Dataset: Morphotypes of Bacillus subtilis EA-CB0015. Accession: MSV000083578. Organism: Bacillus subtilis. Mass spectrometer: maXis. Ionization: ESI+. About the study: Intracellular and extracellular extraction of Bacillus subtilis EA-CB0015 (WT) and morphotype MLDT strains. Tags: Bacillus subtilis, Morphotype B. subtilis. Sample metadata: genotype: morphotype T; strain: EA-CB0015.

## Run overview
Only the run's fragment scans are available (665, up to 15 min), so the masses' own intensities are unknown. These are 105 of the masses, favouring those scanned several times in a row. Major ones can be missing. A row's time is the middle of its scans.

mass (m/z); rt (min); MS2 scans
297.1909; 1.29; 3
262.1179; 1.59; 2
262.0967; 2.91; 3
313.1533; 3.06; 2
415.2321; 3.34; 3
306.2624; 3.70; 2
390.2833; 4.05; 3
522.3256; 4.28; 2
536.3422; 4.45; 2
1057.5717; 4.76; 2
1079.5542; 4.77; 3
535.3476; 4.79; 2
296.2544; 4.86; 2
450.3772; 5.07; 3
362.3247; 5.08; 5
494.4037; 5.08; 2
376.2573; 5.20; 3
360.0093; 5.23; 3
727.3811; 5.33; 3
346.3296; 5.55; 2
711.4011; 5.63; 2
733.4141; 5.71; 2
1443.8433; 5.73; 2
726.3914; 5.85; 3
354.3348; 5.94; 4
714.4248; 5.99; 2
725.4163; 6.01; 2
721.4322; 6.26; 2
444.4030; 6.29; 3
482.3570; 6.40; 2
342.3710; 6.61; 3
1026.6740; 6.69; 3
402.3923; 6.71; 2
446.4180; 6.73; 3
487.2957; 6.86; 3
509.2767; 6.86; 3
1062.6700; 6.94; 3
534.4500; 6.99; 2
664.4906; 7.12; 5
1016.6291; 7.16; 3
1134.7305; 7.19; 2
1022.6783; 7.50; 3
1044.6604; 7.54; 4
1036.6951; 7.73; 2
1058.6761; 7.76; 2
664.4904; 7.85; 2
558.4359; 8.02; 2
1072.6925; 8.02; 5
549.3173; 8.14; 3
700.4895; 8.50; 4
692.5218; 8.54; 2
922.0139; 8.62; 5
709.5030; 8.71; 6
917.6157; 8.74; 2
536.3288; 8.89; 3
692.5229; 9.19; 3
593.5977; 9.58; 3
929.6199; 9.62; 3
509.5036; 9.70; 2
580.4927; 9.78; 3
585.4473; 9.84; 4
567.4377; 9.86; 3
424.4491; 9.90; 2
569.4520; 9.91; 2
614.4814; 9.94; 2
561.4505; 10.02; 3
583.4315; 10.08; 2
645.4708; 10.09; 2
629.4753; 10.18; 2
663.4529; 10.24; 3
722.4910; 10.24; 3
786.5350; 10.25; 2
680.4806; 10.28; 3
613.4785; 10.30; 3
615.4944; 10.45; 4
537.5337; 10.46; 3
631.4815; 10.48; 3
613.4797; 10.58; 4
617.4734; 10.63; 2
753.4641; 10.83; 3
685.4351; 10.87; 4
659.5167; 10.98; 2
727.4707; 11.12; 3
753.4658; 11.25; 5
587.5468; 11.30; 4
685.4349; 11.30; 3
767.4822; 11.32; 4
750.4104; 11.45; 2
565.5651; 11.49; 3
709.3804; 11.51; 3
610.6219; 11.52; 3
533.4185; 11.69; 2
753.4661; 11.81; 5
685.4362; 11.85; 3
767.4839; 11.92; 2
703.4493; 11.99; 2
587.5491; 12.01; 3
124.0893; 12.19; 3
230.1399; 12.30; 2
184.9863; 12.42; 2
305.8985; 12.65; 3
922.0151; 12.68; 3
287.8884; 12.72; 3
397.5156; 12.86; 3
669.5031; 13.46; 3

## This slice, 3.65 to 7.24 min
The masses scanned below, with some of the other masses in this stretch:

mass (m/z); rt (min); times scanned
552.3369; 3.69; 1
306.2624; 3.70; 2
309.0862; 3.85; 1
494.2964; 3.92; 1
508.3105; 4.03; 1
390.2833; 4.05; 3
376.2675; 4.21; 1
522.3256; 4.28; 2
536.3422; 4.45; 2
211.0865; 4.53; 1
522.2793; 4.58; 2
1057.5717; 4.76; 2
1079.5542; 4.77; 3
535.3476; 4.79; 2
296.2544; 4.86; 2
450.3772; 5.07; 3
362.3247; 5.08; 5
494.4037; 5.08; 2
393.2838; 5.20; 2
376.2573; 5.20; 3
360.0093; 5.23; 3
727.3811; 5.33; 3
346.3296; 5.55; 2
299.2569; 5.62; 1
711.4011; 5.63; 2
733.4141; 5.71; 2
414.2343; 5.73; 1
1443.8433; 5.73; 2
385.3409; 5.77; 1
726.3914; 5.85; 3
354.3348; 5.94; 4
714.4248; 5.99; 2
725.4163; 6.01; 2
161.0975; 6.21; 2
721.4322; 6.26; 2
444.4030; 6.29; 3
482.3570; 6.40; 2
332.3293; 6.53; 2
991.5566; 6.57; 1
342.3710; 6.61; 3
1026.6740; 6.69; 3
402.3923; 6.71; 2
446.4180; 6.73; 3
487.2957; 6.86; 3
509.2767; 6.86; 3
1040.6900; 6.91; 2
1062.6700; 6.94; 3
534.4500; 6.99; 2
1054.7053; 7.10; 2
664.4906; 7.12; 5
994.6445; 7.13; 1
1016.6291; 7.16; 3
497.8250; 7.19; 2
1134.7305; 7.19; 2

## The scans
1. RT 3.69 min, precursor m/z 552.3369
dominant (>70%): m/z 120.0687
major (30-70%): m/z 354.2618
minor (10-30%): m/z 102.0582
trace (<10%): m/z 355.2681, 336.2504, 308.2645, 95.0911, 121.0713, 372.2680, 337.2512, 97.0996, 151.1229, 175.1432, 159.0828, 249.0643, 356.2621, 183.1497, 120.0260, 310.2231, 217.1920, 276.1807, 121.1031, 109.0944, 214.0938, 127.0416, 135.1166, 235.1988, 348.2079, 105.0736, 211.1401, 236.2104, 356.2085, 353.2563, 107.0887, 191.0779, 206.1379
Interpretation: Best ion formula, uncertain: C26H50NO11+. A better scan would help confirm this. Some main peaks are unassigned, so the spectrum may be mixed.

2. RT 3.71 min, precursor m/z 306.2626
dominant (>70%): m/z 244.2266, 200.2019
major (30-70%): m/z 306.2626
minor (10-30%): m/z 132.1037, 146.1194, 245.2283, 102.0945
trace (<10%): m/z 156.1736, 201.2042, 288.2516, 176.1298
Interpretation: [M+H]+ of C16H35NO4; best candidate, uncertain: 2-[2-[2-(2-hydroxyethoxy)ethyl-octylamino]ethoxy]ethanol, CCCCCCCCN(CCOCCO)CCOCCO.
Peaks: 306.2626 precursor; 288.2516 C16H34NO3+ (loss of H2O); 244.2266 C14H30NO2+ (loss of C2H6O2); 200.2019 C12H26NO+; 146.1194 C7H16NO2+; 132.1037 C6H14NO2+
Ranked candidates for C16H35NO4 [M+H]+: 67% 2-[2-[2-(2-hydroxyethoxy)ethyl-octylamino]ethoxy]ethanol, CCCCCCCCN(CCOCCO)CCOCCO; 33% other

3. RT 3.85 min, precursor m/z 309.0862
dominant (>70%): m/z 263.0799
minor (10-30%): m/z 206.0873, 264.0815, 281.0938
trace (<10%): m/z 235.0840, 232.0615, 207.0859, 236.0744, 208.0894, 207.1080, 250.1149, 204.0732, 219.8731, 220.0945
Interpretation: Likely Flazin, O=C(O)c1cc2c([nH]c3ccccc32)c(-c2ccc(CO)o2)n1 (C17H12N2O4, [M+H]+).
Peaks: 281.0938 C16H13N2O3+ (loss of CO); 263.0799 C16H11N2O2+ (loss of CH2O2); 232.0615 C12H10NO4+ (loss of C5H3N)
Ranked candidates for C17H12N2O4 [M+H]+: 78% Flazin, O=C(O)c1cc2c([nH]c3ccccc32)c(-c2ccc(CO)o2)n1; 22% other

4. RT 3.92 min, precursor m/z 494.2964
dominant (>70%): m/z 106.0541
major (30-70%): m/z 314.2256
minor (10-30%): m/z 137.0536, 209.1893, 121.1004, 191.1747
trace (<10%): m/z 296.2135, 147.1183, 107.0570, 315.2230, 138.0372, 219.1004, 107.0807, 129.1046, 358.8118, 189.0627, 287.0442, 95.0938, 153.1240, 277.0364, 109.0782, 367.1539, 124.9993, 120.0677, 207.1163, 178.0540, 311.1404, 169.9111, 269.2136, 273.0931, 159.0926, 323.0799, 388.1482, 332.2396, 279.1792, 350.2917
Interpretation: Best ion formula, uncertain: C23H44NO10+. A better scan would help confirm this. Some main peaks are unassigned, so the spectrum may be mixed.

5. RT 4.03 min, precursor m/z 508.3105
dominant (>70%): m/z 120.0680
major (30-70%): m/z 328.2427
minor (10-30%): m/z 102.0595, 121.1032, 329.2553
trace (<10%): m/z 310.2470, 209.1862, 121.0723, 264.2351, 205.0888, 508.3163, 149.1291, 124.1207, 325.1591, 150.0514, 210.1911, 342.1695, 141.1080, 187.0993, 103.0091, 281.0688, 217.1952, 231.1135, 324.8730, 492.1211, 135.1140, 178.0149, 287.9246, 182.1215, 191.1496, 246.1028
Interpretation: Best ion formula, uncertain: C24H46NO10+. A better scan would help confirm this. Some main peaks are unassigned, so the spectrum may be mixed.

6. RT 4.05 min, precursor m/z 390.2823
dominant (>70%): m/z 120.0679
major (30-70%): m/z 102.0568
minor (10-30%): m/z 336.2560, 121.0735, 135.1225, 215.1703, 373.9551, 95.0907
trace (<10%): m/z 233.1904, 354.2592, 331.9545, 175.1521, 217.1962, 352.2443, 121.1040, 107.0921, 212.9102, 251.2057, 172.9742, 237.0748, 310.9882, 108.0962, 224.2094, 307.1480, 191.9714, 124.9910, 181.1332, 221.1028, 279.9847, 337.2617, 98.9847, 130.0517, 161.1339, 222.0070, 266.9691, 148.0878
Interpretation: Ion formula C20H40NO6+; adduct and structure open. A better scan would help confirm this. Some main peaks are unassigned, so the spectrum may be mixed.

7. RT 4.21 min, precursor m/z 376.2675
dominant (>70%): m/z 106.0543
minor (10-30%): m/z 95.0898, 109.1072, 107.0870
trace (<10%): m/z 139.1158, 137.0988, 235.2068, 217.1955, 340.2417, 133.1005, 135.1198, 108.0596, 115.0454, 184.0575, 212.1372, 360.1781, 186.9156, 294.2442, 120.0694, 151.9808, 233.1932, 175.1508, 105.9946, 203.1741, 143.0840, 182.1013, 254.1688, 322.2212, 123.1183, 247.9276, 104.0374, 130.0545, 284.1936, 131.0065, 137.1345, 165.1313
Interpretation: Ion formula C19H38NO6+; adduct and structure open. A better scan would help confirm this. Some main peaks are unassigned, so the spectrum may be mixed.

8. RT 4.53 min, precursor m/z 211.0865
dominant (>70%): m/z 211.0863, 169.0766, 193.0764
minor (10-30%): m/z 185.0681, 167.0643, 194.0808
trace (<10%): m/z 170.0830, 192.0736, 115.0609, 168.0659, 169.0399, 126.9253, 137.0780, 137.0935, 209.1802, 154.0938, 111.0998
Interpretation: Likely 1-acetyl beta carboline, CC(=O)c1nccc2c1[nH]c1ccccc12 (C13H10N2O, [M+H]+).
Peaks: 211.0863 precursor; 193.0764 C13H9N2+ (loss of H2O); 169.0766 C11H9N2+ (loss of C2H2O)
Ranked candidates for C13H10N2O [M+H]+: 71% 1-acetyl beta carboline, CC(=O)c1nccc2c1[nH]c1ccccc12; 5% 1-(9H-pyrido[3,4-b]indol-4-yl)ethanone, CC(=O)c1cncc2[nH]c3ccccc3c12; 24% other

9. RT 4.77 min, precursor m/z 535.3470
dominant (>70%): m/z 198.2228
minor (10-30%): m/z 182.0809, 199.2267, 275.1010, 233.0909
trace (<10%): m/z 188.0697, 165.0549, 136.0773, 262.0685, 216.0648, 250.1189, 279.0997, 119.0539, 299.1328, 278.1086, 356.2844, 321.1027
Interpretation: Best ion formula, uncertain: C28H47N4O6+.
Peaks: 279.0997 C13H15N2O5+; 250.1189 C12H16N3O3+; 233.0909 C12H13N2O3+; 198.2228 C13H28N+; 182.0809 C9H12NO3+; 165.0549 C9H9O3+; 136.0773 C8H10NO+

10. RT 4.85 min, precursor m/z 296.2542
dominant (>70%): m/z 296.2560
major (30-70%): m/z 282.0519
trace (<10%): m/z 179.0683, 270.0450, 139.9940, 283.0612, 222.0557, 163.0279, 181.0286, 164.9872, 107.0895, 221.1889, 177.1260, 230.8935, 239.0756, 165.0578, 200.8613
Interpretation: Ion formula C16H35NNaO2+; adduct and structure open. Another ion of the same compound would help confirm this.

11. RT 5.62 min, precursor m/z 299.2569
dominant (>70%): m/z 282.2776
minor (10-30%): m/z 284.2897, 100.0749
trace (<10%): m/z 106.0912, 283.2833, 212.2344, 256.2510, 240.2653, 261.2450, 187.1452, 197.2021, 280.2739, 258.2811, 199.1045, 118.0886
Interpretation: Best ion formula, uncertain: C18H35O3+. This spectrum alone may not be enough to confirm it. Some main peaks are unassigned, so the spectrum may be mixed.

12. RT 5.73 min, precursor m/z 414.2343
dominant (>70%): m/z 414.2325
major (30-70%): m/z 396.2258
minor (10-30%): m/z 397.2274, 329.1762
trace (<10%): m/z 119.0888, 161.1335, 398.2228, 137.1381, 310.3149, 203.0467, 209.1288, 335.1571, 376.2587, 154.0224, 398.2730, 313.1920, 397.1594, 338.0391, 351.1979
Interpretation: Neutral losses: H2O to 396.2258. Fragments with one fitting formula: 161.1335 C12H17+. No confident formula. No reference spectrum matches.

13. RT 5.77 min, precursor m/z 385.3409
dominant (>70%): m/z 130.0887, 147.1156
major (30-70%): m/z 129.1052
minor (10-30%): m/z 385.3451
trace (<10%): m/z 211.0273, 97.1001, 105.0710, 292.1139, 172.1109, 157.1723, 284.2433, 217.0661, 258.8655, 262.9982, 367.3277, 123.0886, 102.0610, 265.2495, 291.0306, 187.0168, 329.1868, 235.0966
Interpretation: Fragments with one fitting formula: 105.0710 C8H9+, 97.1001 C7H13+. No confident formula. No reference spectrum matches.

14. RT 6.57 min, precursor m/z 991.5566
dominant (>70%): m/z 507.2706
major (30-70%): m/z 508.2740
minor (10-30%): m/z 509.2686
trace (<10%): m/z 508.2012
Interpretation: [2M+Na]+ of C29H40O6; best candidate, uncertain: CCCc1ccc(C2OC(C(O)CO)C3OC(c4ccc(CCC)cc4)OC(CCC)C3O2)cc1. Another ion of the same compound would help confirm this.

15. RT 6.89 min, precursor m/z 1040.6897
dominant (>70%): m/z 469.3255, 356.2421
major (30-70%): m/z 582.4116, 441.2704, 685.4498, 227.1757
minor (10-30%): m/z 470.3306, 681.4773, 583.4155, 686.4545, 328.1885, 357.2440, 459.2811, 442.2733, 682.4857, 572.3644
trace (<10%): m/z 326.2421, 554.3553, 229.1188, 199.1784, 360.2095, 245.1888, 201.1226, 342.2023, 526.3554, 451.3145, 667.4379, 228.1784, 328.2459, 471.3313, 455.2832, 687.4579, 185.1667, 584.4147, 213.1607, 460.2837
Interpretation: [M+H]+ of C52H93N7O14; a weak lead is CC(C)CCCCCCCCC(O)CC(=O)NC(CCC(=O)O)C(=O)NC(CC(C)C)C(=O)NC(CC(C)C)C(=O)NC(C(=O)NC(CC(=O)O)C(=O)NC(CC(C)C)C(=O)NC(CC(C)C)C(=O)O)C(C)C or something close to it. Likely class: Carboxylic acids and derivatives.
Peaks: 328.2459 C14H30N7O2+; 227.1757 C12H23N2O2+
Ranked candidates for C52H93N7O14 [M+H]+: 10% CC(C)CCCCCCCCC(O)CC(=O)NC(CCC(=O)O)C(=O)NC(CC(C)C)C(=O)NC(CC(C)C)C(=O)NC(C(=O)NC(CC(=O)O)C(=O)NC(CC(C)C)C(=O)NC(CC(C)C)C(=O)O)C(C)C; 8% Gageostatin A, CCC(C)CCCCCCCC(O)CC(=O)NC(CCC(=O)O)C(=O)NC(CC(C)C)C(=O)NC(CC(C)C)C(=O)NC(C(=O)NC(CC(=O)O)C(=O)NC(CC(C)C)C(=O)NC(CC(C)C)C(=O)O)C(C)C; 7% CCCCCCCCCCCC(O)CC(=O)NC(CCC(=O)O)C(=O)NC(CC(C)C)C(=O)NC(CC(C)C)C(=O)NC(C(=O)NC(CC(=O)O)C(=O)NC(CC(C)C)C(=O)NC(CC(C)C)C(=O)O)C(C)C; 75% other

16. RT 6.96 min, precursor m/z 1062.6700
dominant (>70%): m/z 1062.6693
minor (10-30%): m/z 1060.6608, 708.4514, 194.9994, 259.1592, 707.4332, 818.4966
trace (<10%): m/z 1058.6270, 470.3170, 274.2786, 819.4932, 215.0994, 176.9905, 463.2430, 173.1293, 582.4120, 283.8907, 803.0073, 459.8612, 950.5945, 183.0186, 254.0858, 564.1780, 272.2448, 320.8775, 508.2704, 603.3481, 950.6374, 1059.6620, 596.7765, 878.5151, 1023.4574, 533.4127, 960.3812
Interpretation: Comes out with scan 15, and the two masses fit one molecule, C52H93N7O14, as [M+H]+ there and [M+Na]+ here. That would make the ion C52H93N7NaO14+.
Peaks: 1062.6693 precursor; 272.2448 C13H30N5O+

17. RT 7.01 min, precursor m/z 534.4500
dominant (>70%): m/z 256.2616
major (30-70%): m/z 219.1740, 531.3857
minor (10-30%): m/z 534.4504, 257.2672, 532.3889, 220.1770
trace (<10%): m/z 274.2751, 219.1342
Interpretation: Best ion formula, uncertain: C33H60NO4+. A better scan would help confirm this.

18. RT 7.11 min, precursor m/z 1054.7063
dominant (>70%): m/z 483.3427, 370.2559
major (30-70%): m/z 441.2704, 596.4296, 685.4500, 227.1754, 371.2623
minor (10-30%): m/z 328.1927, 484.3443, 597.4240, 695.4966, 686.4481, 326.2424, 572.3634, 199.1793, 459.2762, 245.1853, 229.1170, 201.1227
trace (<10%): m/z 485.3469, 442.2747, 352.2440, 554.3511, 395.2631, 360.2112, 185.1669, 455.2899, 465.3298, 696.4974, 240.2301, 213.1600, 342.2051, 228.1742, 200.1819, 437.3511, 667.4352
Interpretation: C53H96N7O14+; most likely C53H95N7O14 as [M+H]+. No structure assigned. Likely class: Carboxylic acids and derivatives.
Peaks: 228.1742 C16H22N+; 227.1754 C12H23N2O2+; 213.1600 C11H21N2O2+; 185.1669 C10H21N2O+
Ranked candidates for C53H95N7O14 [M+H]+: 10% Gageostatin B, CCC(C)CC(C)CCCCCC(O)CC(=O)NC(CCC(=O)O)C(=O)NC(CC(C)C)C(=O)NC(CC(C)C)C(=O)NC(C(=O)NC(CC(=O)O)C(=O)NC(CC(C)C)C(=O)NC(CC(C)C)C(=O)O)C(C)C; 9% CCC(C)CCCCCCCCC(O)CC(=O)NC(CCC(=O)O)C(=O)NC(CC(C)C)C(=O)NC(CC(C)C)C(=O)NC(C(=O)NC(CC(=O)O)C(=O)NC(CC(C)C)C(=O)NC(CC(C)C)C(=O)O)C(C)C; 8% CC(C)CCCCCCCCCC(O)CC(=O)NC(CCC(=O)O)C(=O)NC(CC(C)C)C(=O)NC(CC(C)C)C(=O)NC(C(=O)NC(CC(=O)O)C(=O)NC(CC(C)C)C(=O)NC(CC(C)C)C(=O)O)C(C)C; 73% other

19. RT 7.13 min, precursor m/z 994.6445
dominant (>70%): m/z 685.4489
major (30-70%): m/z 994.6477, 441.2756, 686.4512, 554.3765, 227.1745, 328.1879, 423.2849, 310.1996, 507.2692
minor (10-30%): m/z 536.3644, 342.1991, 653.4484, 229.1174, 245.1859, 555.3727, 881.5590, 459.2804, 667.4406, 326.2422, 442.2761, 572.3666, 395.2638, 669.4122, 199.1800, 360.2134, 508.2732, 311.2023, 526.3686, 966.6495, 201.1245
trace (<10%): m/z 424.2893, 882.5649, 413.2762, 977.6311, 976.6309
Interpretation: [M+H]+ of C50H87N7O13; a weak lead is Lipopeptide NO, CC(C)CCCCCCC1CC(=O)NC(CCC(=O)O)C(=O)NC(CC(C)C)C(=O)NC(CC(C)C)C(=O)NC(C(C)C)C(=O)NC(CC(=O)O)C(=O)NC(CC(C)C)C(=O)NC(CC(C)C)C(=O)O1 or something close to it.
Peaks: 994.6477 precursor; 976.6309 C50H86N7O12+ (loss of H2O); 966.6495 C49H88N7O12+ (loss of CO); 245.1859 C12H25N2O3+; 201.1245 C9H17N2O3+; 199.1800 C11H23N2O+
Ranked candidates for C50H87N7O13 [M+H]+: 7% Lipopeptide NO, CC(C)CCCCCCC1CC(=O)NC(CCC(=O)O)C(=O)NC(CC(C)C)C(=O)NC(CC(C)C)C(=O)NC(C(C)C)C(=O)NC(CC(=O)O)C(=O)NC(CC(C)C)C(=O)NC(CC(C)C)C(=O)O1; 3% CCCCCCCCCC1CC(=O)NC(CCC(=O)O)C(=O)NC(CC(C)C)C(=O)NC(CC(C)C)C(=O)NC(C(C)C)C(=O)NC(CC(=O)O)C(=O)NC(CC(C)C)C(=O)NC(CC(C)C)C(=O)O1; 90% other

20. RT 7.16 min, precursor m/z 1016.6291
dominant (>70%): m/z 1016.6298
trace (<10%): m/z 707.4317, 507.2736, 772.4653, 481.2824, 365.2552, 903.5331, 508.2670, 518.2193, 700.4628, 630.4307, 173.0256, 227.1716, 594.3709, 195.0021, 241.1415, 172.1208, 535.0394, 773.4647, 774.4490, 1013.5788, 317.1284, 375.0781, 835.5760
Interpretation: Appears at about the same time as scan 19, and the two masses fit one molecule, C50H87N7O13, as [M+H]+ there and [M+Na]+ here. [M+Na]+ of C50H87N7O13; a weak lead is Lipopeptide NO, CC(C)CCCCCCC1CC(=O)NC(CCC(=O)O)C(=O)NC(CC(C)C)C(=O)NC(CC(C)C)C(=O)NC(C(C)C)C(=O)NC(CC(=O)O)C(=O)NC(CC(C)C)C(=O)NC(CC(C)C)C(=O)O1 or something close to it. Another ion of the same compound would help confirm this.
Peaks: 1016.6298 precursor; 172.1208 C6H14N5O+

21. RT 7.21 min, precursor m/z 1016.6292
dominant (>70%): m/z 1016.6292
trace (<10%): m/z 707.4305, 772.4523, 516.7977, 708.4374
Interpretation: Comes out with scan 19, and together they fit one molecule, C50H87N7O13, as [M+H]+ there and [M+Na]+ here. [M+Na]+ of C50H87N7O13; a weak lead is Lipopeptide NO, CC(C)CCCCCCC1CC(=O)NC(CCC(=O)O)C(=O)NC(CC(C)C)C(=O)NC(CC(C)C)C(=O)NC(C(C)C)C(=O)NC(CC(=O)O)C(=O)NC(CC(C)C)C(=O)NC(CC(C)C)C(=O)O1 or something close to it. Another ion of the same compound would help confirm this.

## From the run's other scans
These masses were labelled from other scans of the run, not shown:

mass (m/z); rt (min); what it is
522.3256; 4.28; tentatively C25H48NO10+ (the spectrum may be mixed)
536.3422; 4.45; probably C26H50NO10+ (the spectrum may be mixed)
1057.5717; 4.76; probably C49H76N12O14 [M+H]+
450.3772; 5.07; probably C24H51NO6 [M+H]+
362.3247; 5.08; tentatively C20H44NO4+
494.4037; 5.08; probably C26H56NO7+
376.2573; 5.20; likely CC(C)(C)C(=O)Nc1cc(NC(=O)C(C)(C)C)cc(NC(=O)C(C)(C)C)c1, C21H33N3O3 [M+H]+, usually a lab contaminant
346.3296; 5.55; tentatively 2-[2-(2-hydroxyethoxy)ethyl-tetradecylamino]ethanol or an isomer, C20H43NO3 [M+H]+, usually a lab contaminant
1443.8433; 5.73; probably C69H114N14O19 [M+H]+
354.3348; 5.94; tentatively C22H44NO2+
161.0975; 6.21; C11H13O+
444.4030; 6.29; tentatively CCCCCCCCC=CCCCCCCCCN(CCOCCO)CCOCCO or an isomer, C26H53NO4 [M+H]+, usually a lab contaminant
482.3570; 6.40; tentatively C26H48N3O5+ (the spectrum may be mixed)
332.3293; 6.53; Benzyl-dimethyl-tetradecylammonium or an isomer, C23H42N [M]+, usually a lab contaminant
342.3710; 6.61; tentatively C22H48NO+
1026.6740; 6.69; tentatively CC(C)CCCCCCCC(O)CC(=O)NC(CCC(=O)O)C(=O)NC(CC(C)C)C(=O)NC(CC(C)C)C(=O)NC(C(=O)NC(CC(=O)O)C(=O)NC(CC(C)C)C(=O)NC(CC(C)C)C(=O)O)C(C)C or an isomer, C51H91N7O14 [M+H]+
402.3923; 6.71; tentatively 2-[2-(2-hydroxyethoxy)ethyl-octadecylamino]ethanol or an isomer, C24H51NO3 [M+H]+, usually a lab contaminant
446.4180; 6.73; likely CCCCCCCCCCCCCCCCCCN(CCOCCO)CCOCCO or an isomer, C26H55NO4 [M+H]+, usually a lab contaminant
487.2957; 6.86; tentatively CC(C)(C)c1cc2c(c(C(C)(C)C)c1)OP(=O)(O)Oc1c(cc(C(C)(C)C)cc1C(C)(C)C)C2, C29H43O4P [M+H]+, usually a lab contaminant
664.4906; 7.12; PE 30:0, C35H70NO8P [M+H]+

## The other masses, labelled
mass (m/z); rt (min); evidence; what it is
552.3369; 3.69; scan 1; tentatively C26H50NO11+ (the spectrum may be mixed)
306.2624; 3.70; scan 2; tentatively 2-[2-[2-(2-hydroxyethoxy)ethyl-octylamino]ethoxy]ethanol, C16H35NO4 [M+H]+, usually a lab contaminant
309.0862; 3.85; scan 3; likely Flazin, C17H12N2O4 [M+H]+
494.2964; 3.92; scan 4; tentatively C23H44NO10+ (the spectrum may be mixed)
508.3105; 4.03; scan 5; tentatively C24H46NO10+ (the spectrum may be mixed)
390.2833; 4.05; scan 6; probably C20H40NO6+ (the spectrum may be mixed)
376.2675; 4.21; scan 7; probably C19H38NO6+ (the spectrum may be mixed)
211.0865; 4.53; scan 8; likely 1-acetyl beta carboline, C13H10N2O [M+H]+
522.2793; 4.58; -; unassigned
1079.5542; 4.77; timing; probably [M+Na]+ of the molecule that gives 1057.5717 (C49H76N12O14)
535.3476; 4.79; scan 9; tentatively C28H47N4O6+
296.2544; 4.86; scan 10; probably C16H35NNaO2+
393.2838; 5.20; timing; probably [M+NH4]+ of the molecule that gives 376.2573 (C21H33N3O3), usually a lab contaminant
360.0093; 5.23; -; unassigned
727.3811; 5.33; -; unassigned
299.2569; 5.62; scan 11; tentatively C18H35O3+ (the spectrum may be mixed)
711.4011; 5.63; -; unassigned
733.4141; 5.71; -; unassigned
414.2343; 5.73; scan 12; unassigned
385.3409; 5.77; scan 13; unassigned
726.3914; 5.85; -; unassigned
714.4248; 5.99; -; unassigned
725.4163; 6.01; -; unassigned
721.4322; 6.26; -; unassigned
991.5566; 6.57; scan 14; tentatively CCCc1ccc(C2OC(C(O)CO)C3OC(c4ccc(CCC)cc4)OC(CCC)C3O2)cc1, C29H40O6 [2M+Na]+
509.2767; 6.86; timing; probably [M+Na]+ of the molecule that gives 487.2957 (C29H43O4P), usually a lab contaminant
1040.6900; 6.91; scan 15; tentatively CC(C)CCCCCCCCC(O)CC(=O)NC(CCC(=O)O)C(=O)NC(CC(C)C)C(=O)NC(CC(C)C)C(=O)NC(C(=O)NC(CC(=O)O)C(=O)NC(CC(C)C)C(=O)NC(CC(C)C)C(=O)O)C(C)C or an isomer, C52H93N7O14 [M+H]+
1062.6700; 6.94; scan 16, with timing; probably [M+Na]+ of the molecule that gives 1040.6900 (C52H93N7O14)
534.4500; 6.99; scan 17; tentatively C33H60NO4+
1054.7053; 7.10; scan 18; probably C53H95N7O14 [M+H]+
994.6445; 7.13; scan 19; tentatively Lipopeptide NO or an isomer, C50H87N7O13 [M+H]+
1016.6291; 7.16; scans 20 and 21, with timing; probably [M+Na]+ of the molecule that gives 994.6445 (tentatively Lipopeptide NO or an isomer)
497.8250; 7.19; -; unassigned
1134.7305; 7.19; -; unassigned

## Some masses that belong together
- At 4.76 min, 2 masses probably come from one molecule, C49H76N12O14: 1057.5717 [M+H]+ and 1079.5542 [M+Na]+.
- At 5.20 min, 2 masses probably come from one molecule, likely CC(C)(C)C(=O)Nc1cc(NC(=O)C(C)(C)C)cc(NC(=O)C(C)(C)C)c1 (C21H33N3O3), usually a lab contaminant: 376.2573 [M+H]+ and 393.2838 [M+NH4]+.
- At 6.86 min, 2 masses probably come from one molecule, tentatively CC(C)(C)c1cc2c(c(C(C)(C)C)c1)OP(=O)(O)Oc1c(cc(C(C)(C)C)cc1C(C)(C)C)C2 (C29H43O4P), usually a lab contaminant: 487.2957 [M+H]+ and 509.2767 [M+Na]+.
- At 6.91 min, 2 masses probably come from one molecule, tentatively CC(C)CCCCCCCCC(O)CC(=O)NC(CCC(=O)O)C(=O)NC(CC(C)C)C(=O)NC(CC(C)C)C(=O)NC(C(=O)NC(CC(=O)O)C(=O)NC(CC(C)C)C(=O)NC(CC(C)C)C(=O)O)C(C)C or an isomer (C52H93N7O14): 1040.6900 [M+H]+ and 1062.6700 [M+Na]+.
- At 7.13 min, 2 masses probably come from one molecule, tentatively Lipopeptide NO or an isomer (C50H87N7O13): 994.6445 [M+H]+ and 1016.6291 [M+Na]+.